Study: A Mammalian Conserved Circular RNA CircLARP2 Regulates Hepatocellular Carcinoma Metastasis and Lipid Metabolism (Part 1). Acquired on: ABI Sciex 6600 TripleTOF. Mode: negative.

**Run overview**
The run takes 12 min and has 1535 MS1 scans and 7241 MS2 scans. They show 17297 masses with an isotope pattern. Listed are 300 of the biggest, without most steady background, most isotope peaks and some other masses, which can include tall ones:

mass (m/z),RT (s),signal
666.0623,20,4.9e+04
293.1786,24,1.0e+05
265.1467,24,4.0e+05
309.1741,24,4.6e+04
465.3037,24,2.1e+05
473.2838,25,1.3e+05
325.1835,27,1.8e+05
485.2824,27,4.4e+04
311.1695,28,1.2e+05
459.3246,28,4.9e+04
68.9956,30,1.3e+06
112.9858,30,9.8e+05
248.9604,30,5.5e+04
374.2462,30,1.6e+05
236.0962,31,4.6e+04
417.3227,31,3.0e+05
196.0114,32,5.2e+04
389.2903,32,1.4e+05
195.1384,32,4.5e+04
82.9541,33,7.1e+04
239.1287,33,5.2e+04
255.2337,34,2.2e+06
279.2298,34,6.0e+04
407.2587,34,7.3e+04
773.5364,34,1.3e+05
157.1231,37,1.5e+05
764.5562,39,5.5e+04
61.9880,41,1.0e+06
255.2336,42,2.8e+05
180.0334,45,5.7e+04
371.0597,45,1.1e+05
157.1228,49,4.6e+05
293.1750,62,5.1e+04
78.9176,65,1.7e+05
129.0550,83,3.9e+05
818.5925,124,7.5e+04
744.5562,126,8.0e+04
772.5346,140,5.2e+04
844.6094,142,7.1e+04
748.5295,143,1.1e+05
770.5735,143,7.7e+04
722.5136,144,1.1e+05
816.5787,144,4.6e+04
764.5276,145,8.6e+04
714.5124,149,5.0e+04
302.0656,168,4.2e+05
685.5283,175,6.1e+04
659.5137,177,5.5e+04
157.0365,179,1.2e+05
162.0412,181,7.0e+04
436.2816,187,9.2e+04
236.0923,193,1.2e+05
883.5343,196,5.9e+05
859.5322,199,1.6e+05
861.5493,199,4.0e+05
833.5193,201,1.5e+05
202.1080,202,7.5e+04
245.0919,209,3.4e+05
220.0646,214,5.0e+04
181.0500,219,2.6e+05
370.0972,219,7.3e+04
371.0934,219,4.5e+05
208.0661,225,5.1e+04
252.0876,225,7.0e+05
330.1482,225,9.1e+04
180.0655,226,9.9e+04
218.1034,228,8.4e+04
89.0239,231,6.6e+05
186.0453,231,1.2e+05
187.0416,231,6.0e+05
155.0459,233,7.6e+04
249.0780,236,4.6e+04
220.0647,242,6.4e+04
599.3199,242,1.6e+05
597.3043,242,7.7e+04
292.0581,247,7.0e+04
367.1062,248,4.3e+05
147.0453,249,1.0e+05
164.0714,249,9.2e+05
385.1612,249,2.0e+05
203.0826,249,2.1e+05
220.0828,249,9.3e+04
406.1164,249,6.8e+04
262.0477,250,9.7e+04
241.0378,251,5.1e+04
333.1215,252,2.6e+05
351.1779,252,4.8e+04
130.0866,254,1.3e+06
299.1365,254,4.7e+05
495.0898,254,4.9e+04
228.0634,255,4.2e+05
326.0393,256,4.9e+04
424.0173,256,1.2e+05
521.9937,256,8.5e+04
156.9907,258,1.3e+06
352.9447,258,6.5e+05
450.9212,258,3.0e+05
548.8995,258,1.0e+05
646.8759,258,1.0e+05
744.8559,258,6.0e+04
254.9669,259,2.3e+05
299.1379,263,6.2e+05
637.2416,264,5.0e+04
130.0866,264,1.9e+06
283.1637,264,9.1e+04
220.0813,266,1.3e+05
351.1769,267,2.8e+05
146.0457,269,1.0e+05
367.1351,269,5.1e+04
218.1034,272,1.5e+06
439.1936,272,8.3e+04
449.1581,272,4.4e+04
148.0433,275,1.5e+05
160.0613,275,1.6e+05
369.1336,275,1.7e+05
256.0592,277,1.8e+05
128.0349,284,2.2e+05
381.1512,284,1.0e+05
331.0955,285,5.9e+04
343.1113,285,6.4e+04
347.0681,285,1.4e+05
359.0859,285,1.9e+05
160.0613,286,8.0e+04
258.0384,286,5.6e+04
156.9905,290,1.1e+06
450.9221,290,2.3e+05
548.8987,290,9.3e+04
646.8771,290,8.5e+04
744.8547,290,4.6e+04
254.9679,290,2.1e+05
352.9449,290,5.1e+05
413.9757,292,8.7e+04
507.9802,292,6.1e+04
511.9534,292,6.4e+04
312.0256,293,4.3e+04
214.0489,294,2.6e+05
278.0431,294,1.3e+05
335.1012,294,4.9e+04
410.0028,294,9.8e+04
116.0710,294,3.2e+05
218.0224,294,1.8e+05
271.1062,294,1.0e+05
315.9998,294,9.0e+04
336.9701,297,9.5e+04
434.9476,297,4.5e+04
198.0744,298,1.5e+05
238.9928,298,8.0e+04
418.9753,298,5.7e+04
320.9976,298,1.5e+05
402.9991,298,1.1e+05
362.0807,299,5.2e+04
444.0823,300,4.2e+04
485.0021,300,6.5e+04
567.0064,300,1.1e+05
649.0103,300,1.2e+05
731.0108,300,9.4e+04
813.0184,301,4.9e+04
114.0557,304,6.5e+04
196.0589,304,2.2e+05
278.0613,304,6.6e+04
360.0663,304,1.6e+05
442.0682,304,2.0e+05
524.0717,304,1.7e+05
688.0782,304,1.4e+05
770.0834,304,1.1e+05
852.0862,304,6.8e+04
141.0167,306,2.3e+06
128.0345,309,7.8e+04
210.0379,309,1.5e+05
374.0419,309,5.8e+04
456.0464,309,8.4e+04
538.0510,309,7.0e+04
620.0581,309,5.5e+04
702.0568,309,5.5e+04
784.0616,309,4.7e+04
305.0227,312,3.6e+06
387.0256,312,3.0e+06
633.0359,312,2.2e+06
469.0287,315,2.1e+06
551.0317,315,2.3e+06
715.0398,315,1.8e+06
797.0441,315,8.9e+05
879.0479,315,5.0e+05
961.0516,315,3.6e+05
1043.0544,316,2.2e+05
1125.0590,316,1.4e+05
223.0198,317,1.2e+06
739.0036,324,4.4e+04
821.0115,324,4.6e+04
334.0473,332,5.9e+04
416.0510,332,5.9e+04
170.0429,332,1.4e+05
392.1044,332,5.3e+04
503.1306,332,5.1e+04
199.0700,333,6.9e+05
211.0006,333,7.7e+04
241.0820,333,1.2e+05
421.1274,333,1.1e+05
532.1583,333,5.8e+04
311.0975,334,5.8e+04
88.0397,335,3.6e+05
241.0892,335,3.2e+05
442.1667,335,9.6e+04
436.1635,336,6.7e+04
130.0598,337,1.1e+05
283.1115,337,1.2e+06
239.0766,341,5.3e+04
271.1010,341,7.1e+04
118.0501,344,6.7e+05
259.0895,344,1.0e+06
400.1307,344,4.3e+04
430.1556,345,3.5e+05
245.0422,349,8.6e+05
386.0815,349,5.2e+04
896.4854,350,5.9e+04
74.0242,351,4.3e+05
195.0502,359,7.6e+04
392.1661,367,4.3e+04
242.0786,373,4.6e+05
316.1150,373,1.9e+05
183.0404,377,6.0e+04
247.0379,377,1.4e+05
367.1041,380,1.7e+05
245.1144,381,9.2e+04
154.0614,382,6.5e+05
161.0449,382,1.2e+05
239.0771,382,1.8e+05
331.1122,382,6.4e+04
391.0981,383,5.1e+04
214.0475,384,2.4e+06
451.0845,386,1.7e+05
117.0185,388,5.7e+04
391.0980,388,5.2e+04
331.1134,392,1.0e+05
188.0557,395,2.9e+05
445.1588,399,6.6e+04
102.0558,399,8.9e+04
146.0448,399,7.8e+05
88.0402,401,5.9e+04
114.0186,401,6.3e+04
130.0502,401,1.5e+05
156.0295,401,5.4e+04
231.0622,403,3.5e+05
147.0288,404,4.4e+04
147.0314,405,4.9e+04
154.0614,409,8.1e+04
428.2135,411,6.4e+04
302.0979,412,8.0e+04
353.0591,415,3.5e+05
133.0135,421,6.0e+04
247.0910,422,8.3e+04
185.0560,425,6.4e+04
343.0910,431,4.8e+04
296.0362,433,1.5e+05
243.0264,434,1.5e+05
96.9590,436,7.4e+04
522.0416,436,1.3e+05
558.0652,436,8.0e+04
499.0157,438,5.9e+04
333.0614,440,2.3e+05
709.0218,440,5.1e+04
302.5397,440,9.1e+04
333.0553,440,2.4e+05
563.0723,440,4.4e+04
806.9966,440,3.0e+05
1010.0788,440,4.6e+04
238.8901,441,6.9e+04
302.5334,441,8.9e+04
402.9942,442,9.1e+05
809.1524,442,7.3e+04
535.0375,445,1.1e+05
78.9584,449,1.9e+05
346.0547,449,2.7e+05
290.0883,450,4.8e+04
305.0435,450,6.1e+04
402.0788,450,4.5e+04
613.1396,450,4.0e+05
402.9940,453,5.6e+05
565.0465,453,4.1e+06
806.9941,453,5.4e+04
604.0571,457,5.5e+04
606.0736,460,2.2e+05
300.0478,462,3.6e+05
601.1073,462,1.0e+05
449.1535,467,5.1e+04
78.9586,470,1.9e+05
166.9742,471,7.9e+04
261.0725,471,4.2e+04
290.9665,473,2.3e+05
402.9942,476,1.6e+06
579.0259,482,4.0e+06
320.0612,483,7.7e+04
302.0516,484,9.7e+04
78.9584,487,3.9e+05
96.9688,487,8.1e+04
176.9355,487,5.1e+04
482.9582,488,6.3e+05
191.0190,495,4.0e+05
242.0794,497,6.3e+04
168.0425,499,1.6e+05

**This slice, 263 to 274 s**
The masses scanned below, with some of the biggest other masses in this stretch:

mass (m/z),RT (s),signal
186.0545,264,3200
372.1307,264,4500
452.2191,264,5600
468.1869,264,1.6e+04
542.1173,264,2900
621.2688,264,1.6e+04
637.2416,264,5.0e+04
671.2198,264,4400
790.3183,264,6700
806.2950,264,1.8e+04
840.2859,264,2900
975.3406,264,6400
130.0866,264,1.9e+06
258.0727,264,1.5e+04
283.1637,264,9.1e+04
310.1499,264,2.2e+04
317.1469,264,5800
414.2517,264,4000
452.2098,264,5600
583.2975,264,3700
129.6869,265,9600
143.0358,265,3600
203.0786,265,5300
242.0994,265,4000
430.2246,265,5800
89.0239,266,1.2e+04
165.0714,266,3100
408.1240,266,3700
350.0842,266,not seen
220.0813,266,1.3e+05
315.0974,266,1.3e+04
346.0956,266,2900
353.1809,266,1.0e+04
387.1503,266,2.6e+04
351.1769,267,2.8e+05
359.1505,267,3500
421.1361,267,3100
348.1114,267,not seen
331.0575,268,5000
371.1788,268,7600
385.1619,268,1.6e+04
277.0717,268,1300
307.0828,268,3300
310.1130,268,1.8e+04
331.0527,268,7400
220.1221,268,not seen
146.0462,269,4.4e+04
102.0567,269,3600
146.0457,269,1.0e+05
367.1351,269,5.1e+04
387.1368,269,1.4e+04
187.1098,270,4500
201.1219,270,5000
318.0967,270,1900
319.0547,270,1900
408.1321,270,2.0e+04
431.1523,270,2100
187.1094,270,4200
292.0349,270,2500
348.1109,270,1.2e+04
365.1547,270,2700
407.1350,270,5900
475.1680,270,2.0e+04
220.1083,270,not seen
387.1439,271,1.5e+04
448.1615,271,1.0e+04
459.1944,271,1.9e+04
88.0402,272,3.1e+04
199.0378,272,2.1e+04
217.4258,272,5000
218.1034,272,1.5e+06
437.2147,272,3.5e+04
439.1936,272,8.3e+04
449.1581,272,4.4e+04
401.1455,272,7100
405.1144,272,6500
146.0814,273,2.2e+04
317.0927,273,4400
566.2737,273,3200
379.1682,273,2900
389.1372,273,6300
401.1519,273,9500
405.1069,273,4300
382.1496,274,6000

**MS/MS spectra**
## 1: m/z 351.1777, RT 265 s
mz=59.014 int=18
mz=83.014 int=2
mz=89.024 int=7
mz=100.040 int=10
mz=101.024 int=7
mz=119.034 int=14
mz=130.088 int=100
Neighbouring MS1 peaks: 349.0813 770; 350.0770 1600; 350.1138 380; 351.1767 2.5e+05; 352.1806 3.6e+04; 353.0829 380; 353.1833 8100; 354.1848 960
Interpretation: Ion formula probably C14H27N2O8-. Confidence 0.52.
Fragment ions: 130.088 C6H12NO2-; 119.034 C4H7O4-; 101.024 C4H5O3-; 100.040 C4H6NO2-; 89.024 C3H5O3-; 59.014 C2H3O2-

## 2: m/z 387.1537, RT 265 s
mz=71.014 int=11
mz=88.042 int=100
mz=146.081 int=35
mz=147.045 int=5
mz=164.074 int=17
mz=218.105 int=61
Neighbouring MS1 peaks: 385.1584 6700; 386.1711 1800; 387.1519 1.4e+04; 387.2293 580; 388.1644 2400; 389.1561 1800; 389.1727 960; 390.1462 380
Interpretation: By mass alone: 146.081 C6H12NO3-, 88.042 C3H6NO2-, 71.014 C3H3O2-. No confident formula. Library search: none.

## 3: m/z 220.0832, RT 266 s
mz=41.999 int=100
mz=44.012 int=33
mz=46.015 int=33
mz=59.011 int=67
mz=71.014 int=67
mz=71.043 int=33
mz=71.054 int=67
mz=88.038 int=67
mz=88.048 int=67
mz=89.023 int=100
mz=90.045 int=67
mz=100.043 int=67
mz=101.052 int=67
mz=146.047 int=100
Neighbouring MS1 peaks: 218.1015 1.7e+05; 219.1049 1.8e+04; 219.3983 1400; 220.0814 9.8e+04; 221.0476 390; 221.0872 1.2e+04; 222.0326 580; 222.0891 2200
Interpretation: Ion formula C8H14NO6-; adduct and structure open. This scan alone may not settle the call. Much of the strong signal is not assigned to this ion.

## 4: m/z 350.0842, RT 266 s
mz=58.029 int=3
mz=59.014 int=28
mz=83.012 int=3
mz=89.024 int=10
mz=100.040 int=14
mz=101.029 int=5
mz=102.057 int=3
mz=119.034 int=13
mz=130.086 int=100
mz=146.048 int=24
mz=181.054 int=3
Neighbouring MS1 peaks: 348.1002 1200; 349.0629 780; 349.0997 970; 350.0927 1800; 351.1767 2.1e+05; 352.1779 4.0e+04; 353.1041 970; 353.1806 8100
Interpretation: By mass alone: 100.040 C4H6NO2-, 89.024 C3H5O3-, 59.014 C2H3O2-. No confident formula. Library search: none.

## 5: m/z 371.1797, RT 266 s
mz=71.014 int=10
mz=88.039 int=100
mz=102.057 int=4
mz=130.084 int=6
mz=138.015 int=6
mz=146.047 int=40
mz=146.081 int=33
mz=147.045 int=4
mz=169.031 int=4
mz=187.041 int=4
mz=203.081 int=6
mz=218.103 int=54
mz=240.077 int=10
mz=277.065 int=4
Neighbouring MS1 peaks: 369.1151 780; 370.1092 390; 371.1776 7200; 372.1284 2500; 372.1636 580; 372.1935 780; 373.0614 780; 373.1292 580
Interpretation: By mass alone: 146.081 C6H12NO3-, 71.014 C3H3O2-. No confident formula. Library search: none.

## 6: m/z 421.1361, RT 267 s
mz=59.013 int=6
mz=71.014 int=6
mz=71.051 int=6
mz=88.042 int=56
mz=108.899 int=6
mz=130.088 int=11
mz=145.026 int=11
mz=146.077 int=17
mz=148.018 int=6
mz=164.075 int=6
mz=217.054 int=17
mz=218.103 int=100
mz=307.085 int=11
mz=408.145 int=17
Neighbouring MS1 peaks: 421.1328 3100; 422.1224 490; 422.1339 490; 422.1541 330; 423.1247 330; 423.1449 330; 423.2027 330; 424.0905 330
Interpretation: By mass alone: 88.042 C3H6NO2-, 71.051 C4H7O-, 71.014 C3H3O2-, 59.013 C2H3O2-. No confident formula. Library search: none.

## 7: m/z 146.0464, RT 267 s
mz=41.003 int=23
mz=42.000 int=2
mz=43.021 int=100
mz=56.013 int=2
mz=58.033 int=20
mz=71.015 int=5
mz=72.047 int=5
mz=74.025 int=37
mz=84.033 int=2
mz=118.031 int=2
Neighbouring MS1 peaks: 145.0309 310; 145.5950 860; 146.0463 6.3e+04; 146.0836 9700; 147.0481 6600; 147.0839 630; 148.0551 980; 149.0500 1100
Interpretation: Ion formula C5H8NO4-; adduct and structure open. Possibly formed in the source. Much of the strong signal is not assigned to this ion.

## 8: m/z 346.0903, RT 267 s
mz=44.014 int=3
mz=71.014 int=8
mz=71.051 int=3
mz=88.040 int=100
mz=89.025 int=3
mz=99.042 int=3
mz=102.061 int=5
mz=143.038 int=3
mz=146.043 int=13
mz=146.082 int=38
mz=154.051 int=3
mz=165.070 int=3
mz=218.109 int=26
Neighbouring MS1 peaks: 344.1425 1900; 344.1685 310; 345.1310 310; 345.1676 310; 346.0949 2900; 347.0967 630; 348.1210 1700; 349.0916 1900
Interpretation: Ion formula probably C11H21ClNO9-. Another ion of the same compound would help confirm this. Confidence 0.60.
Fragment ions: 146.082 C6H12NO3-; 88.040 C3H6NO2-; 71.014 C3H3O2-

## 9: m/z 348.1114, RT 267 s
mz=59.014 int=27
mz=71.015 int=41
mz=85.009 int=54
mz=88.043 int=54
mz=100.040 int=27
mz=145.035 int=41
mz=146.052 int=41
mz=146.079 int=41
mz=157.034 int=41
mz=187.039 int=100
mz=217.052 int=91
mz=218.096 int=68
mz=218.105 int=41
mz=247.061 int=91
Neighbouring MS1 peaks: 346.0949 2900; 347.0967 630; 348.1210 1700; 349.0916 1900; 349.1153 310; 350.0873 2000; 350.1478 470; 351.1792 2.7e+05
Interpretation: By mass alone: 100.040 C4H6NO2-, 59.014 C2H3O2-. No confident formula. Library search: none.

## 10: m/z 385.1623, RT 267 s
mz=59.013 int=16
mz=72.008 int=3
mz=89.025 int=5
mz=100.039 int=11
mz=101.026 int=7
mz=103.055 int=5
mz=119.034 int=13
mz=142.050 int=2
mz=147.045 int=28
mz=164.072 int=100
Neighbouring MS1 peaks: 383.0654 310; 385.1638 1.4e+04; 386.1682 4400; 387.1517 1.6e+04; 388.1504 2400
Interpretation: Ion formula probably C17H25N2O8-. Confidence 0.59.
Fragment ions: 164.072 C9H10NO2-; 147.045 C9H7O2-; 119.034 C4H7O4-; 103.055 C8H7-; 89.025 C3H5O3-; 59.013 C2H3O2-

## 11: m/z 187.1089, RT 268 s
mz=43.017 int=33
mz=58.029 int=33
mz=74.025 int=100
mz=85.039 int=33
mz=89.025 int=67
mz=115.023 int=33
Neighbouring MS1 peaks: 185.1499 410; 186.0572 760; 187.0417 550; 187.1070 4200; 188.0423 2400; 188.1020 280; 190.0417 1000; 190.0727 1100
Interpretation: Ion C8H15N2O3-, likely [M-H]- of C8H16N2O3; structure open. Confidence 0.89.
Fragment ions: 89.025 C3H5O3- (loss of C5H10N2); 74.025 C2H4NO2-; 58.029 C2H4NO-

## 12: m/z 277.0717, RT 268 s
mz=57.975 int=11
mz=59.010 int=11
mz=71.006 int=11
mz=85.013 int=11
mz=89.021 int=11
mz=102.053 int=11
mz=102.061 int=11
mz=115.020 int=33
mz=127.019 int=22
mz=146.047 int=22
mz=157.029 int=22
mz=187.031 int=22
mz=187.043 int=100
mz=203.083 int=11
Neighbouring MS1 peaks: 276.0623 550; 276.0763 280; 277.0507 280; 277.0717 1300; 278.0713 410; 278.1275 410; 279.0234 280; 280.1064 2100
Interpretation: Ion formula probably C14H13O6-. Much of the strong signal is not assigned to this ion.

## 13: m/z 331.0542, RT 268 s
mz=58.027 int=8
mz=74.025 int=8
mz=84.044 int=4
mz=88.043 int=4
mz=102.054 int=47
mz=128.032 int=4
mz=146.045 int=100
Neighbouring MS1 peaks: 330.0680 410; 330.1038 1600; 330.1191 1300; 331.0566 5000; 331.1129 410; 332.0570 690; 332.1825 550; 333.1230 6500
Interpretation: By mass alone: 74.025 C2H4NO2-. Tentative formulas, best first: C10H11N4O9-, score 0.13. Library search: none.

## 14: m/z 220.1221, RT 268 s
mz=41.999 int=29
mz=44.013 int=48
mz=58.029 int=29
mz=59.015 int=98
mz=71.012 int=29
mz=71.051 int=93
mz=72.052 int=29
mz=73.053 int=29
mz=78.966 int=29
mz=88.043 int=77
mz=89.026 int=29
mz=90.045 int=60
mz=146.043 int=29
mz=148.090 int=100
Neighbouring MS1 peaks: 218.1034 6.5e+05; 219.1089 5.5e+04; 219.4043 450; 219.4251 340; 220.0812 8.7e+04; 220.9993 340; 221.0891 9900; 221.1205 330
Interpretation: By mass alone: 71.051 C4H7O-, 59.015 C2H3O2-, 58.029 C2H4NO-. No confident formula. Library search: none.

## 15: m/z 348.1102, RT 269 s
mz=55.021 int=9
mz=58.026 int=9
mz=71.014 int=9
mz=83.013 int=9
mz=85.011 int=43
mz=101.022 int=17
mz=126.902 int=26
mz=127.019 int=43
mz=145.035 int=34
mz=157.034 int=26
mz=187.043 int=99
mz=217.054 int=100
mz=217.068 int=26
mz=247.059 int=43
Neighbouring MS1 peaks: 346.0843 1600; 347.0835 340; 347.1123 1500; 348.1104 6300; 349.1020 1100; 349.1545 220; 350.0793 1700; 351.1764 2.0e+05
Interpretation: By mass alone: 71.014 C3H3O2-. No confident formula. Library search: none.

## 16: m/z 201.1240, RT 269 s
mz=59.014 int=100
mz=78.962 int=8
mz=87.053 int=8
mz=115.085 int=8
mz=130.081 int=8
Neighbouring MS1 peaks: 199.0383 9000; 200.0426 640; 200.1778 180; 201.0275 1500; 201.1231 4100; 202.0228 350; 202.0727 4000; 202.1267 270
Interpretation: Ion C9H17N2O3-, likely [M-H]- of C9H18N2O3; structure open. Confidence 0.77.
Fragment ions: 59.014 C2H3O2-

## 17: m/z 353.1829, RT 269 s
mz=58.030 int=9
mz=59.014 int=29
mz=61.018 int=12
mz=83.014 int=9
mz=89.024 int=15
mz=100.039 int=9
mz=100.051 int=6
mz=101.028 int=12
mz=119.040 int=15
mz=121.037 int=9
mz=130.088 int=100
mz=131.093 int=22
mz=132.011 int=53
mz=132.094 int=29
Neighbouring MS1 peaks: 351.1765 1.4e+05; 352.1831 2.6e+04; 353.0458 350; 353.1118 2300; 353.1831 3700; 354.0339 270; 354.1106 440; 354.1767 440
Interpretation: By mass alone: 89.024 C3H5O3-, 83.014 C4H3O2-, 59.014 C2H3O2-, 58.030 C2H4NO-. Possible markers: 89.024 (lactate). No confident formula. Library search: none.

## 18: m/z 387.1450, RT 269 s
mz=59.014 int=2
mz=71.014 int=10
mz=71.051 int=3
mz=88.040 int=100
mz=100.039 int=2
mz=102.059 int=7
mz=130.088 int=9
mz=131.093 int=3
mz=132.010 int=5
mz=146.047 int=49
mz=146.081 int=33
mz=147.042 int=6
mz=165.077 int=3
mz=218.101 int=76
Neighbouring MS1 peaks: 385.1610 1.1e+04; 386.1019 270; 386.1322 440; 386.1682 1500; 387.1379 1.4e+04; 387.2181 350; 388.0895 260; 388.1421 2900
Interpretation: By mass alone: 88.040 C3H6NO2-, 71.014 C3H3O2-. No confident formula. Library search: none.

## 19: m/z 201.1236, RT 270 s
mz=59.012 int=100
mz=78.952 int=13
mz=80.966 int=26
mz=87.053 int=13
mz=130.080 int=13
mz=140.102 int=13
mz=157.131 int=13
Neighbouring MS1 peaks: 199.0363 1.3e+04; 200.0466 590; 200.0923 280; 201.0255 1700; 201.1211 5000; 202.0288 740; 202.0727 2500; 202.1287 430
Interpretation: Ion formula probably C9H17N2O3-. This scan alone may not settle the call. Much of the strong signal is not assigned to this ion.

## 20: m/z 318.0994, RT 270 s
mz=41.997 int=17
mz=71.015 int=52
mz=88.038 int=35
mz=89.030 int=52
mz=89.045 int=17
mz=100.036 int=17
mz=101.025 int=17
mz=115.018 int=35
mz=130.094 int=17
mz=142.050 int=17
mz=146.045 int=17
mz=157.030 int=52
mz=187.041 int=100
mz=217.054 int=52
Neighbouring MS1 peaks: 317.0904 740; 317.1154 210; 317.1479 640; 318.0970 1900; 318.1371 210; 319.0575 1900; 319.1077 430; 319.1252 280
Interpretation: Losses from the precursor: C8H13NO5 to 115.018. By mass alone: 101.025 C4H5O3-. No confident formula. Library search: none.

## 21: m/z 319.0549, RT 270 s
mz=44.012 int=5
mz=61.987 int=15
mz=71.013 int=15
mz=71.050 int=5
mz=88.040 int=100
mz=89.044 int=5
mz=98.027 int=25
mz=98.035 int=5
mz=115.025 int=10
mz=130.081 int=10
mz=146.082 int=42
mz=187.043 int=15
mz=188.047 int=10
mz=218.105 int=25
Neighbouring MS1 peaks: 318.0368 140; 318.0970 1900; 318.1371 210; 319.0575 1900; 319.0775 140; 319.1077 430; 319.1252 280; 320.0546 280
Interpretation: By mass alone: 88.040 C3H6NO2-, 71.013 C3H3O2-. No confident formula. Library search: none.

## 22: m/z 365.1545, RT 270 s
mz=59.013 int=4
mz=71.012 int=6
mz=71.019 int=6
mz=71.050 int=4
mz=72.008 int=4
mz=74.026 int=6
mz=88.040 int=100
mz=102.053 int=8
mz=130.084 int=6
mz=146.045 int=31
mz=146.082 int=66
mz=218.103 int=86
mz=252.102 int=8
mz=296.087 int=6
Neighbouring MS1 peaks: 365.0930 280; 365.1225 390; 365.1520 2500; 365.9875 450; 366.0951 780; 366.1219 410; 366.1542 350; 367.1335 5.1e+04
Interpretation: By mass alone: 146.082 C6H12NO3-, 88.040 C3H6NO2-, 74.026 C2H4NO2-. No confident formula. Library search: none.

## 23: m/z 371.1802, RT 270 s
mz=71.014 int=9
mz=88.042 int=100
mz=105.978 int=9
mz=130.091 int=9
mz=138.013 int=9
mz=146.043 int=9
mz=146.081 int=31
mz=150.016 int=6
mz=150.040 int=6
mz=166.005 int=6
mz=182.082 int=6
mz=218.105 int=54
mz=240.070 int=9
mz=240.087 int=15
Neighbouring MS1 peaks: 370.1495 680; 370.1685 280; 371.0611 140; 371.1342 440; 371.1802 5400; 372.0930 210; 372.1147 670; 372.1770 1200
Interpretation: By mass alone: 88.042 C3H6NO2-, 71.014 C3H3O2-. No confident formula. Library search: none.

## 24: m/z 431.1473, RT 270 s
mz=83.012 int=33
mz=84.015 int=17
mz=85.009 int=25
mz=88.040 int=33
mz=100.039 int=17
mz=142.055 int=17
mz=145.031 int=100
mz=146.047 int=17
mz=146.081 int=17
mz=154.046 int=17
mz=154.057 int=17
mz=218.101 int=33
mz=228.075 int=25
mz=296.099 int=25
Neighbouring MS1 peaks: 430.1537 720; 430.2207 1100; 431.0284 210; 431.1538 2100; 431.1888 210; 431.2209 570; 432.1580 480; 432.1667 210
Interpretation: By mass alone: 88.040 C3H6NO2-. No confident formula. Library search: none.

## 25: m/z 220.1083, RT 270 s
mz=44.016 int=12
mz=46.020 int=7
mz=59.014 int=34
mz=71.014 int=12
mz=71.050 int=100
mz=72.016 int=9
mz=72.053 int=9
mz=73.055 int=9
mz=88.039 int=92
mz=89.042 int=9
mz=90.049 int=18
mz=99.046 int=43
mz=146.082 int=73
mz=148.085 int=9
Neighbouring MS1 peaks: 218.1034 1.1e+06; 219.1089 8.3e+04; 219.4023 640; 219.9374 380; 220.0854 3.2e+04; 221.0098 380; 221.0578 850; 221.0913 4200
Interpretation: By mass alone: 146.082 C6H12NO3-, 99.046 C5H7O2-, 71.014 C3H3O2-, 59.014 C2H3O2-. No confident formula. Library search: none.

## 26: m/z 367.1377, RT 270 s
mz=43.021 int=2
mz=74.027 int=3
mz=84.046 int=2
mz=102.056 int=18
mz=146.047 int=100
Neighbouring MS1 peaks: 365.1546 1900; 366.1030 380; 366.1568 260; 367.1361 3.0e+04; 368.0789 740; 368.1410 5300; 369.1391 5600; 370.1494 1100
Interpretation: By mass alone: 102.056 C4H8NO2-. No confident formula. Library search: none.

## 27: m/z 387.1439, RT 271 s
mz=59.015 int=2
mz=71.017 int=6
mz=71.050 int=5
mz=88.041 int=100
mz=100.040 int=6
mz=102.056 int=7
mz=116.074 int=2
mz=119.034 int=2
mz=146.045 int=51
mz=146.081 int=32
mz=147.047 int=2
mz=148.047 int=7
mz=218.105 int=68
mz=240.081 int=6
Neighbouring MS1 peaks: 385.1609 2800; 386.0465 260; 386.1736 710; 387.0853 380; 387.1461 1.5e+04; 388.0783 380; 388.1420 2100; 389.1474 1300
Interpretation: By mass alone: 102.056 C4H8NO2-, 100.040 C4H6NO2-, 88.041 C3H6NO2-. No confident formula. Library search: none.

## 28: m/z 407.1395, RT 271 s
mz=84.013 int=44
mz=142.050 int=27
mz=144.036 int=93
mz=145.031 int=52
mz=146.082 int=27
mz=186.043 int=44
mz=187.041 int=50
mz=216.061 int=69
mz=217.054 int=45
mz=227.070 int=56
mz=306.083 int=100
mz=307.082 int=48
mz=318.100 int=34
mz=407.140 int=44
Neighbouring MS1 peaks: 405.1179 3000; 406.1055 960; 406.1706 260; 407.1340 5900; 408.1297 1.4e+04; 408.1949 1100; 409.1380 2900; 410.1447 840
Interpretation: By mass alone: 146.082 C6H12NO3-. No confident formula. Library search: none.

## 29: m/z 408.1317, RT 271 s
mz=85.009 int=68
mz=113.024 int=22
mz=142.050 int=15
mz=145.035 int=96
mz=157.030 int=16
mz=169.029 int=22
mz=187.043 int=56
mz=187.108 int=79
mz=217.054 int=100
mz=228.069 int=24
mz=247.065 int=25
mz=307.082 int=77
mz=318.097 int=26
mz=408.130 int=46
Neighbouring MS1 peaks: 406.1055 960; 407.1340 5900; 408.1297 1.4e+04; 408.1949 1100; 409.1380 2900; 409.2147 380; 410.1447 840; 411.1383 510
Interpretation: Losses from the precursor: C6H12O6 to 228.069. By mass alone: 113.024 C5H5O3-. Possible markers: 113.024 (hexuronic acid or hexose fragment). No confident formula. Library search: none.

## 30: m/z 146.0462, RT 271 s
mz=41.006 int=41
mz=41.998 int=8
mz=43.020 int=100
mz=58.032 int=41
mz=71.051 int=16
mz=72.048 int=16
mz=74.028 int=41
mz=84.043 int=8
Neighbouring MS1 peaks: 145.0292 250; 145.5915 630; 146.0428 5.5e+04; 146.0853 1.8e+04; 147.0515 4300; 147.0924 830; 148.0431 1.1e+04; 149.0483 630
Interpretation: Ion formula probably C5H8NO4-. This scan alone may not settle the call. Much of the strong signal is not assigned to this ion.

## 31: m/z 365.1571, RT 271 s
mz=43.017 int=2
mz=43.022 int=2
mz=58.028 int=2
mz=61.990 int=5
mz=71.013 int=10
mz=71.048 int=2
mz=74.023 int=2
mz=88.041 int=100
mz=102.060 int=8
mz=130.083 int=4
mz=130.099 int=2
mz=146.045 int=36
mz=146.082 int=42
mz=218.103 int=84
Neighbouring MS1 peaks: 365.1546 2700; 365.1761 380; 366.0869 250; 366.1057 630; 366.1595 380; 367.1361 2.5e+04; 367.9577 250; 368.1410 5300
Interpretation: By mass alone: 146.082 C6H12NO3-, 88.041 C3H6NO2-, 71.013 C3H3O2-. No confident formula. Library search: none.

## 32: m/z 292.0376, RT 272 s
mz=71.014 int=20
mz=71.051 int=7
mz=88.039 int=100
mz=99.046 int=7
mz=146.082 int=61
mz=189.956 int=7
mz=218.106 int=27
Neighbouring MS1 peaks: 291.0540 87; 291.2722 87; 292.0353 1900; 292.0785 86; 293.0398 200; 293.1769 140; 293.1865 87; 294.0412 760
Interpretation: By mass alone: 99.046 C5H7O2-, 71.051 C4H7O-, 71.014 C3H3O2-. No confident formula. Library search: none.

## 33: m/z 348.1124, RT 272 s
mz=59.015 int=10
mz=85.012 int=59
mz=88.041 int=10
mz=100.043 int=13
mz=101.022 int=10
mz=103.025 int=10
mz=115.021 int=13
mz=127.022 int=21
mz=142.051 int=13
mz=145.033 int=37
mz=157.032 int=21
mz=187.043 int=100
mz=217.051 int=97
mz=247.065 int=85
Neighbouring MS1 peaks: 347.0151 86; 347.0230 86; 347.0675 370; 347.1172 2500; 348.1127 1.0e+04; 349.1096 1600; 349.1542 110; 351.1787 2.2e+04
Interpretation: Losses from the precursor: C8H13NO5 to 145.033. By mass alone: 142.051 C6H8NO3-, 88.041 C3H6NO2-, 59.015 C2H3O2-. No confident formula. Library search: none.

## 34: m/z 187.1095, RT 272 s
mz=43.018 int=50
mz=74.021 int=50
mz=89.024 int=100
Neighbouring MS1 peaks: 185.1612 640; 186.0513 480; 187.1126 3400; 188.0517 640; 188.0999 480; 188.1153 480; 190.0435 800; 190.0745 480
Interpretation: Ion formula probably C8H15N2O3-. Confidence 0.71.
Fragment ions: 89.024 C3H5O3- (loss of C5H10N2); 43.018 C2H3O-

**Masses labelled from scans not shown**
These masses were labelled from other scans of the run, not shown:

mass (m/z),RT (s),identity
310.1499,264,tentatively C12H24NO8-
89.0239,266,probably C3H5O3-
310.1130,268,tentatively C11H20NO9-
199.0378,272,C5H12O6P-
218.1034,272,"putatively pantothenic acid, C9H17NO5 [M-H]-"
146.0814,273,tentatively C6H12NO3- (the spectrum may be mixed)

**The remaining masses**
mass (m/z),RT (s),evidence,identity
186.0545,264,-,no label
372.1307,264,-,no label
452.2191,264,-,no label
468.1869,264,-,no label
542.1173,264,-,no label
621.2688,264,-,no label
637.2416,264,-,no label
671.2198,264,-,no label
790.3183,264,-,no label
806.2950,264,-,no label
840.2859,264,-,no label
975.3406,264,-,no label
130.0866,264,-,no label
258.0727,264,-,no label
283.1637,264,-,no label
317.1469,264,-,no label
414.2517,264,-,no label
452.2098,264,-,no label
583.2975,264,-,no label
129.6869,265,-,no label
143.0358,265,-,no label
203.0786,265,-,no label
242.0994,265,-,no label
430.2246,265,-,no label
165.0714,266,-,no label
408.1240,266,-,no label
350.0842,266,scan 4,no label
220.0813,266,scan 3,probably C8H14NO6- (the spectrum may be mixed)
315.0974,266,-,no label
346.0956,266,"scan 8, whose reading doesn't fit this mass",no label
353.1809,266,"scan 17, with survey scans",probably an isotope peak of 351.1769
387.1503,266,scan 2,no label
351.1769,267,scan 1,tentatively C14H27N2O8-
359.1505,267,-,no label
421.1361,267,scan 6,no label
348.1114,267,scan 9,no label
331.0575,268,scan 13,no label
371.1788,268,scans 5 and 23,no label
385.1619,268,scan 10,tentatively C17H25N2O8-
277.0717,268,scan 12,tentatively C14H13O6- (the spectrum may be mixed)
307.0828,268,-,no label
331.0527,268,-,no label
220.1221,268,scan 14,no label
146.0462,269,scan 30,tentatively C5H8NO4- (the spectrum may be mixed)
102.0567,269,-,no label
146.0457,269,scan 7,probably C5H8NO4- (the spectrum may be mixed)
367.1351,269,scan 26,no label
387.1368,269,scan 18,no label
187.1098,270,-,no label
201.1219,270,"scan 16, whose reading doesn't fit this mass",no label
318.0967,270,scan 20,no label
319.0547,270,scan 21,no label
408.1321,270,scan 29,no label
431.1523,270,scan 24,no label
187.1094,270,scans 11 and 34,probably C8H16N2O3 [M-H]-
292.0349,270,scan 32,no label
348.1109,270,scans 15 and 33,no label
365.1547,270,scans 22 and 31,no label
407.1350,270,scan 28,no label
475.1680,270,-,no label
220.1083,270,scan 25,no label
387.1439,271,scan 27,no label
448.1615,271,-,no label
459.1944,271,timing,probably [2M+Na-2H]- of the molecule that gives 218.1034 (putatively pantothenic acid)
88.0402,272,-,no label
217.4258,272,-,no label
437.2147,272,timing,probably [2M-H]- of the molecule that gives 218.1034 (putatively pantothenic acid)
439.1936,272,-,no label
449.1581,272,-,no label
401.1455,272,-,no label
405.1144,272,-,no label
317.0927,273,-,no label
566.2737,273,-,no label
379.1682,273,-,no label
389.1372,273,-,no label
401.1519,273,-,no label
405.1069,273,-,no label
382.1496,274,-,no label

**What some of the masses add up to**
- At 272 s, 3 masses probably come from one molecule, putatively pantothenic acid (C9H17NO5): 218.1034 [M-H]-, 437.2147 [2M-H]- and 459.1944 [2M+Na-2H]-.